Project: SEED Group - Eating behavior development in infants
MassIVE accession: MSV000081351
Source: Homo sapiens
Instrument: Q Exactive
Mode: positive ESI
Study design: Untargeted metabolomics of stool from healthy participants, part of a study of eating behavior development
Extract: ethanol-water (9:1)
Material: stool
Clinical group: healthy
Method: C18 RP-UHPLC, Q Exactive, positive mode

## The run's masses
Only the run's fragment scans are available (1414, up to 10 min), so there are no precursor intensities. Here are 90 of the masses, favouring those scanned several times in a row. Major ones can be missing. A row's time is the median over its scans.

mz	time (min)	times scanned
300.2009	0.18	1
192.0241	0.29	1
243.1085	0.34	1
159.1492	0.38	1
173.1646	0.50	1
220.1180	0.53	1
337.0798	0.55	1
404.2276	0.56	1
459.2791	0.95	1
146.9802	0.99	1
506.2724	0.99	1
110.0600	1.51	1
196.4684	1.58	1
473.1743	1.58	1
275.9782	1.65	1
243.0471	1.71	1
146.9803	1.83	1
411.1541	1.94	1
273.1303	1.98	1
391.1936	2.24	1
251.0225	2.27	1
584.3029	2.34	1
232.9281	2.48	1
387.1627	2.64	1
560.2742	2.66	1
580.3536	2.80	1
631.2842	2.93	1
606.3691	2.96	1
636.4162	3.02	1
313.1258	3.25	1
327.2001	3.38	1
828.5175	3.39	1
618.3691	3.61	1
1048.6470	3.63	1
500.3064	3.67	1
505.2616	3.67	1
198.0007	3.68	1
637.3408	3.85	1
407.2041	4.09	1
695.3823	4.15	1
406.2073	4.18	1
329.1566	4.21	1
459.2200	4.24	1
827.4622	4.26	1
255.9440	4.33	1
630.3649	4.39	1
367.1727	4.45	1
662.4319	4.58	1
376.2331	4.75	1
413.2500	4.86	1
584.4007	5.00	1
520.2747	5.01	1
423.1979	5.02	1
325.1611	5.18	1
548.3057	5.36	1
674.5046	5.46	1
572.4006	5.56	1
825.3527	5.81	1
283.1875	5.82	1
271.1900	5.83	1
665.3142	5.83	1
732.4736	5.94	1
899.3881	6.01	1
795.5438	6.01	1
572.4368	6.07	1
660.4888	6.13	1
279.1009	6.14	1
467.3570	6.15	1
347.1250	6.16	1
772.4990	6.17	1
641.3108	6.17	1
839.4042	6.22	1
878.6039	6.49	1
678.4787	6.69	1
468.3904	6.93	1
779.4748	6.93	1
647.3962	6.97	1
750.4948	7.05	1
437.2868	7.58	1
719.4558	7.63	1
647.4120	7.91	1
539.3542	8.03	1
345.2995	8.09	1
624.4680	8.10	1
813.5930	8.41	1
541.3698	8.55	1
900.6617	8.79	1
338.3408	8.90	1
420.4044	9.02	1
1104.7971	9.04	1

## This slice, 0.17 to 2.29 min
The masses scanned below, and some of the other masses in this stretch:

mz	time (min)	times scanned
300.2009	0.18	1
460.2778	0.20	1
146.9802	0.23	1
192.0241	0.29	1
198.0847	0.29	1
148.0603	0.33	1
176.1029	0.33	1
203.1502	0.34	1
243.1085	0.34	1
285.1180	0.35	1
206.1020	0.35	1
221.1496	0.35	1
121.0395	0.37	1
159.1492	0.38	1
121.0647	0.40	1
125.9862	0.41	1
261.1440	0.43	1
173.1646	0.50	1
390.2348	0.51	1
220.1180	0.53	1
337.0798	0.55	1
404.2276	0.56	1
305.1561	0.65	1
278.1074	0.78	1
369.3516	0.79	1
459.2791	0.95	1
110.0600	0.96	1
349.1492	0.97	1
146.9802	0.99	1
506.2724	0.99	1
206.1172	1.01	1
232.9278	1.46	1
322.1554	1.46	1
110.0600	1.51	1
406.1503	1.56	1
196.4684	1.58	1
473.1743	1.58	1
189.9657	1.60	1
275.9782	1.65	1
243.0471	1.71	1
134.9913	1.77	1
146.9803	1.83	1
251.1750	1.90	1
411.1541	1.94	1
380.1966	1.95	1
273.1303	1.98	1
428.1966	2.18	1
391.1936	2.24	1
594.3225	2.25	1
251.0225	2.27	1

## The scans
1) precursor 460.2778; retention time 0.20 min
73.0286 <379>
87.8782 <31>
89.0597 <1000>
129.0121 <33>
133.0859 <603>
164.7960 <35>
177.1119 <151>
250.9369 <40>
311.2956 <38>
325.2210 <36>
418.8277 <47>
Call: By mass alone: 89.0597 C4H9O2+, 73.0286 C3H5O2+. Commonly read as 89.0597 (polyethylene glycol unit), though other structures fit.

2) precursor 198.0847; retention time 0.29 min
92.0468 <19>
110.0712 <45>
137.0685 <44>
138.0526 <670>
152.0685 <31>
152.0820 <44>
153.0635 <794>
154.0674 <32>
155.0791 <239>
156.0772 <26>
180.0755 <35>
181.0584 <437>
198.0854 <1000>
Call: C6H13N3O3, seen as [M+Na]+. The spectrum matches Citrulline, NC(=O)NCCCC(N)C(=O)O (MSI level 2).
Annotated peaks: m/z 92.0468 C4H7NNa+; m/z 137.0685 C5H10N2NaO+ (CH3NO2 lost); m/z 138.0526 C5H9NNaO2+ (CH4N2O lost); m/z 153.0635 C5H10N2NaO2+ (CH3NO lost); m/z 155.0791 C5H12N2NaO2+ (HNCO lost); m/z 181.0584 C6H10N2NaO3+ (NH3 lost); m/z 198.0854 C6H13N3NaO3+ precursor

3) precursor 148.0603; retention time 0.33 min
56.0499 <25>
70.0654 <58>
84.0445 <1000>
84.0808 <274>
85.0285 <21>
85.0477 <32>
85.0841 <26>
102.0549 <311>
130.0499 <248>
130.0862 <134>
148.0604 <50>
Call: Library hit: glutamic acid; C5H9NO4; [M+H]+; NC(CCC(=O)O)C(=O)O.
Annotated peaks: m/z 56.0499 C3H6N+ (C2H4O4 lost); m/z 84.0445 C4H6NO+ (CH2O2 + H2O lost); m/z 85.0285 C4H5O2+ (CH5NO2 lost); m/z 102.0549 C4H8NO2+ (CH2O2 lost); m/z 130.0499 C5H8NO3+ (H2O lost); m/z 148.0604 C5H10NO4+ precursor

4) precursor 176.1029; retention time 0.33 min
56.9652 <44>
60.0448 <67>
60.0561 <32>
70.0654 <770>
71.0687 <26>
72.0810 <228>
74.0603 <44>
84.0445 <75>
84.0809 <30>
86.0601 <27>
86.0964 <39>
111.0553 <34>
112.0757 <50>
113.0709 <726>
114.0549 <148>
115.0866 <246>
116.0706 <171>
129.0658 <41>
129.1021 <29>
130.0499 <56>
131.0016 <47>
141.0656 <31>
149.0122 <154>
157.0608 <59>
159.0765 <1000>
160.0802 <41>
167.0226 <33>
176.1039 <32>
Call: Elutes with scan 2, and together they fit one molecule, C6H13N3O3, as [M+Na]+ there and [M+H]+ here. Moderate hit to Citrulline, NC(=O)NCCCC(N)C(=O)O; C6H13N3O3 as [M+H]+. The formula is firmer than the structure.
Annotated peaks: m/z 70.0654 C4H8N+; m/z 86.0601 C4H8NO+ (C2H6N2O2 lost); m/z 113.0709 C5H9N2O+ (CH5NO2 lost); m/z 114.0549 C5H8NO2+ (CH6N2O lost); m/z 115.0866 C5H11N2O+ (CH3NO2 lost); m/z 116.0706 C5H10NO2+ (CH4N2O lost); m/z 141.0656 C6H9N2O2+ (H2O + NH3 lost); m/z 159.0765 C6H11N2O3+ (NH3 lost); m/z 176.1039 C6H14N3O3+ precursor

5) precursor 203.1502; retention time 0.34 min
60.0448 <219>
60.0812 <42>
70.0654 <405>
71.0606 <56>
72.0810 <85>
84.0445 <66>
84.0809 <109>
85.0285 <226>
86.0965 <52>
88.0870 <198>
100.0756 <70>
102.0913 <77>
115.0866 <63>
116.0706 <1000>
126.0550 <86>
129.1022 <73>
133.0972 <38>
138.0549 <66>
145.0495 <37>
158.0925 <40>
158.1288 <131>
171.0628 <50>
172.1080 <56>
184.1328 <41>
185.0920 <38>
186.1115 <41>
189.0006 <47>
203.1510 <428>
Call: C8H19N4O2+; most likely C8H18N4O2 as [M+H]+. No structure assigned. Class: Carboxylic acids and derivatives.
Annotated peaks: m/z 60.0448 C2H6NO+; m/z 60.0812 C3H10N+; m/z 70.0654 C4H8N+; m/z 71.0606 C3H7N2+; m/z 72.0810 C4H10N+; m/z 84.0445 C4H6NO+; m/z 84.0809 C5H10N+; m/z 85.0285 C4H5O2+; m/z 86.0965 C5H12N+; m/z 88.0870 C3H10N3+; m/z 100.0756 C5H10NO+; m/z 102.0913 C5H12NO+; m/z 115.0866 C5H11N2O+ (C3H8N2O lost); m/z 116.0706 C5H10NO2+ (C3H9N3 lost); m/z 129.1022 C6H13N2O+ (C2H6N2O lost); m/z 158.1288 C7H16N3O+ (CH3NO lost); m/z 172.1080 C7H14N3O2+ (CH5N lost); m/z 203.1510 C8H19N4O2+ precursor

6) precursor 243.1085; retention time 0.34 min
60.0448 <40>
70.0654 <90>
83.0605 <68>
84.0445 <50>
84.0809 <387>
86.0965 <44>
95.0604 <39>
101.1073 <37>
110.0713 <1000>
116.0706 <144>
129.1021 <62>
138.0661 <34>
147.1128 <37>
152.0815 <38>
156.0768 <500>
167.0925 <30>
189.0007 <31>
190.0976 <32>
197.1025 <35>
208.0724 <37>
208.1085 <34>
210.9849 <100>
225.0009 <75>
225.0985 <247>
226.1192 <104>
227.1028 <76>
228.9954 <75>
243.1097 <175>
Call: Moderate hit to Ser-His, NC(CO)C(=O)NC(Cc1cnc[nH]1)C(=O)O; C9H14N4O4 as [M+H]+. The formula is firmer than the structure. Alternative with the same formula: Histidylserine (NC(Cc1c[nH]cn1)C(=O)NC(CO)C(=O)O). Class: Carboxylic acids and derivatives.
Annotated peaks: m/z 60.0448 C2H6NO+; m/z 83.0605 C4H7N2+; m/z 95.0604 C5H7N2+; m/z 110.0713 C5H8N3+; m/z 138.0661 C6H8N3O+; m/z 152.0815 C7H10N3O+ (C2H5NO3 lost); m/z 156.0768 C6H10N3O2+ (C3H5NO2 lost); m/z 167.0925 C7H11N4O+ (C2H4O3 lost); m/z 197.1025 C8H13N4O2+ (CH2O2 lost); m/z 208.0724 C9H10N3O3+ (H2O + NH3 lost); m/z 225.0985 C9H13N4O3+ (H2O lost); m/z 243.1097 C9H15N4O4+ precursor

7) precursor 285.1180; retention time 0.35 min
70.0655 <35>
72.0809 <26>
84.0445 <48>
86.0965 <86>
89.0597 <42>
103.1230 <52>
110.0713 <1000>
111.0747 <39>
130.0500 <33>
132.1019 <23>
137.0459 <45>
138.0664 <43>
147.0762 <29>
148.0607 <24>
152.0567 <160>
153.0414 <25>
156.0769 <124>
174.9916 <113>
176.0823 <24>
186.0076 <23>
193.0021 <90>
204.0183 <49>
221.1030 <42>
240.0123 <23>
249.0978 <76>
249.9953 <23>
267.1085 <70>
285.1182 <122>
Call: By mass alone: 156.0769 C6H10N3O2+, 110.0713 C5H8N3+, 103.1230 C5H15N2+, 86.0965 C5H12N+. Commonly read as 110.0713 (histidine immonium), though other structures fit. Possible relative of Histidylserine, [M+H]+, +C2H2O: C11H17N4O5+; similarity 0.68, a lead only.

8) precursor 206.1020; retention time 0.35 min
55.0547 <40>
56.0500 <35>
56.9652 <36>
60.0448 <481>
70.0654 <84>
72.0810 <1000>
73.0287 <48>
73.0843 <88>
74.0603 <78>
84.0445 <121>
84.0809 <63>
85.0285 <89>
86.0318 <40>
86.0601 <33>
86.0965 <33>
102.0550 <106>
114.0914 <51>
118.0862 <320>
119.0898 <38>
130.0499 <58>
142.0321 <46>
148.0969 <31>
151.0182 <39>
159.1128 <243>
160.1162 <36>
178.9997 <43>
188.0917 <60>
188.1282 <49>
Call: C8H16NO5+; most likely C8H15NO5 as [M+H]+. No structure assigned. Class: Carboxylic acids and derivatives.
Annotated peaks: m/z 60.0448 C2H6NO+; m/z 70.0654 C4H8N+; m/z 72.0810 C4H10N+; m/z 73.0287 C3H5O2+; m/z 74.0603 C3H8NO+; m/z 84.0445 C4H6NO+; m/z 84.0809 C5H10N+; m/z 85.0285 C4H5O2+; m/z 102.0550 C4H8NO2+; m/z 114.0914 C6H12NO+ (C2H4O4 lost); m/z 118.0862 C5H12NO2+ (C3H4O3 lost); m/z 130.0499 C5H8NO3+ (C3H8O2 lost); m/z 188.0917 C8H14NO4+ (H2O lost)

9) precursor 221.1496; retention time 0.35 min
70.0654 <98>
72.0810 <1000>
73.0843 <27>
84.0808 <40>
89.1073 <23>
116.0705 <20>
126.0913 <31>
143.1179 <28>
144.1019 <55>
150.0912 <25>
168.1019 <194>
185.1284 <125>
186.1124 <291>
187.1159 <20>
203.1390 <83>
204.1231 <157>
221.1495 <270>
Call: C9H21N2O4+; most likely C9H20N2O4 as [M+H]+. No structure assigned.
Annotated peaks: m/z 70.0654 C4H8N+; m/z 72.0810 C4H10N+; m/z 84.0808 C5H10N+; m/z 144.1019 C7H14NO2+ (C2H7NO2 lost); m/z 168.1019 C9H14NO2+ (2 H2O + NH3 lost); m/z 185.1284 C9H17N2O2+ (2 H2O lost); m/z 186.1124 C9H16NO3+ (H2O + NH3 lost); m/z 203.1390 C9H19N2O3+ (H2O lost); m/z 204.1231 C9H18NO4+ (NH3 lost); m/z 221.1495 C9H21N2O4+ precursor
Chance of each structure for C9H20N2O4 [M+H]+: NCCCCNCC(=O)C(O)C(O)CO (in silico): 0.18; 2-(4-aminobutylamino)oxane-3,4,5-triol, NCCCCNC1OCC(O)C(O)C1O: 0.07; other: 0.75

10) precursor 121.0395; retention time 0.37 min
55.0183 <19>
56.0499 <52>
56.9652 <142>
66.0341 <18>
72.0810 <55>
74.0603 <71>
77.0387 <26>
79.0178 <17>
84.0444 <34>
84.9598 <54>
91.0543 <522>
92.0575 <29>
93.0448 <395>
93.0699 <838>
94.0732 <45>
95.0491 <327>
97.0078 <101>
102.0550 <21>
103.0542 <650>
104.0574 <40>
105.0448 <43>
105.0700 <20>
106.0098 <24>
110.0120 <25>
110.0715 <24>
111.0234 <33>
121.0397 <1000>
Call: Ion formula C6H5N2O+; adduct and structure open.

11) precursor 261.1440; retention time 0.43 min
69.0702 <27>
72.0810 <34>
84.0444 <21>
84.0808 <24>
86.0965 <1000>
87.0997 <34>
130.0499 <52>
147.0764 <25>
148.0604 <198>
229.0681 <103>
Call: Level 2: Leu-Glu | C11H20N2O5 | [M+H]+ | CC(C)CC(N)C(=O)NC(CCC(=O)O)C(=O)O Isomers are not excluded. Belongs to Organic acids and derivatives / Carboxylic acids and derivatives.
Annotated peaks: m/z 69.0702 C5H9+; m/z 72.0810 C4H10N+; m/z 84.0444 C4H6NO+; m/z 84.0808 C5H10N+; m/z 86.0965 C5H12N+; m/z 130.0499 C5H8NO3+; m/z 147.0764 C5H11N2O3+; m/z 148.0604 C5H10NO4+

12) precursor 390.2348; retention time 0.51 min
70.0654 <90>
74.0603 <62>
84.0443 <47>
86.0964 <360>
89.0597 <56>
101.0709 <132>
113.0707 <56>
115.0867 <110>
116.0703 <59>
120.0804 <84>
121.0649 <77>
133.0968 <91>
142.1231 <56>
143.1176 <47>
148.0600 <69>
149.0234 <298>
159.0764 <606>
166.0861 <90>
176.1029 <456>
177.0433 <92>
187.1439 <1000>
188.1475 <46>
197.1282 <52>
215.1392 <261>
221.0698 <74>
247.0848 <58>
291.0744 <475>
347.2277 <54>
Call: Ion formula probably C16H32N5O6+.
Annotated peaks: m/z 70.0654 C4H8N+; m/z 74.0603 C3H8NO+; m/z 84.0443 C4H6NO+; m/z 86.0964 C5H12N+; m/z 89.0597 C4H9O2+; m/z 101.0709 C4H9N2O+; m/z 113.0707 C5H9N2O+; m/z 115.0867 C5H11N2O+; m/z 116.0703 C5H10NO2+; m/z 120.0804 C8H10N+; m/z 121.0649 C8H9O+; m/z 142.1231 C8H16NO+; m/z 143.1176 C7H15N2O+; m/z 148.0600 C5H10NO4+; m/z 149.0234 C8H5O3+; m/z 159.0764 C6H11N2O3+; m/z 166.0861 C9H12NO2+; m/z 176.1029 C6H14N3O3+; m/z 187.1439 C9H19N2O2+; m/z 197.1282 C10H17N2O2+; m/z 215.1392 C10H19N2O3+; m/z 347.2277 C15H31N4O5+ (HNCO lost)

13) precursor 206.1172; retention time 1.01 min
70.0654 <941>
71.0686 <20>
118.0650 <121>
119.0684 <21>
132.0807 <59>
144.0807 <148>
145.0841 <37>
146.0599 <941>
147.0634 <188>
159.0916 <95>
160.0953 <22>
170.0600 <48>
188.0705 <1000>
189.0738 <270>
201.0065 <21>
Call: Ion formula probably C12H16NO2+.
Annotated peaks: m/z 70.0654 C4H8N+; m/z 118.0650 C8H8N+ (C4H8O2 lost); m/z 132.0807 C9H10N+ (C3H6O2 lost); m/z 144.0807 C10H10N+ (C2H6O2 lost); m/z 146.0599 C9H8NO+ (C3H8O lost)

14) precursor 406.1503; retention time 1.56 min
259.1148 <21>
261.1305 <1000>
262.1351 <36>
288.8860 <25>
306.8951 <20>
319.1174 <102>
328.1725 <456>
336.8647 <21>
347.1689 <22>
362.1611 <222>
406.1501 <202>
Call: Precursor loses CO2 to 362.1611. Tentative formulas, best first: C21H28NO3S2+ 0.77. Top candidate: [M+H]+ of C21H27NO3S2. If C21H28NO3S2+: assigned ions: 362.1611 C20H28NOS2+, 328.1725 C20H26NOS+, 319.1174 C18H23OS2+, 261.1305 C16H21OS+.

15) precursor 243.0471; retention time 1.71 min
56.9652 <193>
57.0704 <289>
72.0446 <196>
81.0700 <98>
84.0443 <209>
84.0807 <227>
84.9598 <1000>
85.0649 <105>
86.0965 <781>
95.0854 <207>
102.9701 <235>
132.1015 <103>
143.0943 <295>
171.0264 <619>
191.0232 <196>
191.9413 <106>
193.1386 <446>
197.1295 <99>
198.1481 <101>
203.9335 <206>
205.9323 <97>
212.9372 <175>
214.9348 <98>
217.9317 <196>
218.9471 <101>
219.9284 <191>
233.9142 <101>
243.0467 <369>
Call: By mass alone: 85.0649 C5H9O+, 84.0443 C4H6NO+, 72.0446 C3H6NO+, 57.0704 C4H9+. Commonly read as 84.0443 (glutamate or glutamine fragment), though other structures fit.

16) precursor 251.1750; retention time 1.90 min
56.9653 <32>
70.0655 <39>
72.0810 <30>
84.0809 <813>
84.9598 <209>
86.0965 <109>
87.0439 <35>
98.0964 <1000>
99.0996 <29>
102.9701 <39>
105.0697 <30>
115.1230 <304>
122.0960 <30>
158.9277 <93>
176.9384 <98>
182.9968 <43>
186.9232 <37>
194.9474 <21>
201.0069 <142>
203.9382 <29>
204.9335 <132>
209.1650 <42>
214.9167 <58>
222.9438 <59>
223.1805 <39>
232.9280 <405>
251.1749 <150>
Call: Ion formula C14H23N2O2+; adduct and structure open.
Annotated peaks: m/z 84.0809 C5H10N+; m/z 86.0965 C5H12N+; m/z 98.0964 C6H12N+; m/z 115.1230 C6H15N2+; m/z 209.1650 C12H21N2O+ (C2H2O lost); m/z 251.1749 C14H23N2O2+ precursor

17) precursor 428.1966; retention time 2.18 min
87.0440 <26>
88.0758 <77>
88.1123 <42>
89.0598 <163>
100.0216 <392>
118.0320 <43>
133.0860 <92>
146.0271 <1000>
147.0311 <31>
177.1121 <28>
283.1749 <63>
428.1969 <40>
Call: C17H34NO9S+; most likely C17H33NO9S as [M+H]+. No structure assigned.
Annotated peaks: m/z 88.0758 C4H10NO+; m/z 88.1123 C5H14N+; m/z 89.0598 C4H9O2+; m/z 100.0216 C4H6NS+; m/z 118.0320 C4H8NOS+; m/z 146.0271 C5H8NO2S+; m/z 283.1749 C12H27O7+; m/z 428.1969 C17H34NO9S+ precursor
Chance of each structure for C17H33NO9S [M+H]+: O=C(O)C1CSC(COCCOCCOCCOCCOCCOCCO)N1 (in silico): 0.22; other: 0.78

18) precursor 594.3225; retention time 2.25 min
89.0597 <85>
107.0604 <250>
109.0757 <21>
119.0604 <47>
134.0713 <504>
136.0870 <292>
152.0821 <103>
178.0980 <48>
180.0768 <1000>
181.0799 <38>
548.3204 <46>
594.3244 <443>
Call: By mass alone: 152.0821 C7H10N3O+, 136.0870 C7H10N3+, 134.0713 C7H8N3+, 107.0604 C6H7N2+, 89.0597 C4H9O2+.

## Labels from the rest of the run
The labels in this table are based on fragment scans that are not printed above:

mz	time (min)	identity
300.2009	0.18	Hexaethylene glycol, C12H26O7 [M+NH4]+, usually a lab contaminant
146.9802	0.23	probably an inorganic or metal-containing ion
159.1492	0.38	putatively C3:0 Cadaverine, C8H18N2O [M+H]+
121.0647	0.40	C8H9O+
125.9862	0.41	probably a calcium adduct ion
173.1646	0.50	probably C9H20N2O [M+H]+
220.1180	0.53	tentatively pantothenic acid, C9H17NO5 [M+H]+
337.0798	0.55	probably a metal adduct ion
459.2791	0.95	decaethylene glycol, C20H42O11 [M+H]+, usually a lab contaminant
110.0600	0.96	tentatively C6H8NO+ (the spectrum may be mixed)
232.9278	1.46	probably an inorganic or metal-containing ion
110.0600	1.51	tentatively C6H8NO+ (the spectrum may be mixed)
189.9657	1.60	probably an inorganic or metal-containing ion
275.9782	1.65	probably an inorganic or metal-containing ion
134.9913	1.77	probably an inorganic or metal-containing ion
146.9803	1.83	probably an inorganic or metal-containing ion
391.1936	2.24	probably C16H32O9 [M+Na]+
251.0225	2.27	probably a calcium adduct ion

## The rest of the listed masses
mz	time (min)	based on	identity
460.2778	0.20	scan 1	not assigned
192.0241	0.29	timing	probably [M+2Na-H]+ of the molecule that gives 148.0603 (putatively glutamic acid)
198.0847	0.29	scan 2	putatively Citrulline, C6H13N3O3 [M+Na]+
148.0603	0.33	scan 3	putatively glutamic acid, C5H9NO4 [M+H]+
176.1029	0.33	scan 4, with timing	probably [M+H]+ of the molecule that gives 198.0847 (putatively Citrulline)
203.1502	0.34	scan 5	probably C8H18N4O2 [M+H]+
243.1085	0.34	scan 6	tentatively Ser-His or an isomer, C9H14N4O4 [M+H]+
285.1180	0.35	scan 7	not assigned
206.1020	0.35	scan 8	probably C8H15NO5 [M+H]+
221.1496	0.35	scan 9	probably C9H20N2O4 [M+H]+
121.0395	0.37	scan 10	probably C6H5N2O+
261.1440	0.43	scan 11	putatively Leu-Glu or an isomer, C11H20N2O5 [M+H]+
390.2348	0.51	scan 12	tentatively C16H32N5O6+
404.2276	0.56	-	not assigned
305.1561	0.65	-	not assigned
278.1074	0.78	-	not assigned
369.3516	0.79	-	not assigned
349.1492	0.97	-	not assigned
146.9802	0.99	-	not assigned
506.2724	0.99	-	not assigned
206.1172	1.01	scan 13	tentatively C12H16NO2+
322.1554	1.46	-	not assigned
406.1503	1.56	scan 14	not assigned
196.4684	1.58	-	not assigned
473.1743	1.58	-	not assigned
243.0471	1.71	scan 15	not assigned
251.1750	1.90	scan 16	C14H23N2O2+
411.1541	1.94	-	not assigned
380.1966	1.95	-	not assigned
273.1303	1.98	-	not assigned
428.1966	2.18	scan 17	probably C17H33NO9S [M+H]+
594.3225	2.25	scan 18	not assigned

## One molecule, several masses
- At 0.29 min, 2 masses probably come from one molecule, putatively Citrulline (C6H13N3O3): 198.0847 [M+Na]+ and 176.1029 [M+H]+.
- At 0.33 min, 2 masses probably come from one molecule, putatively glutamic acid (C5H9NO4): 148.0603 [M+H]+ and 192.0241 [M+2Na-H]+.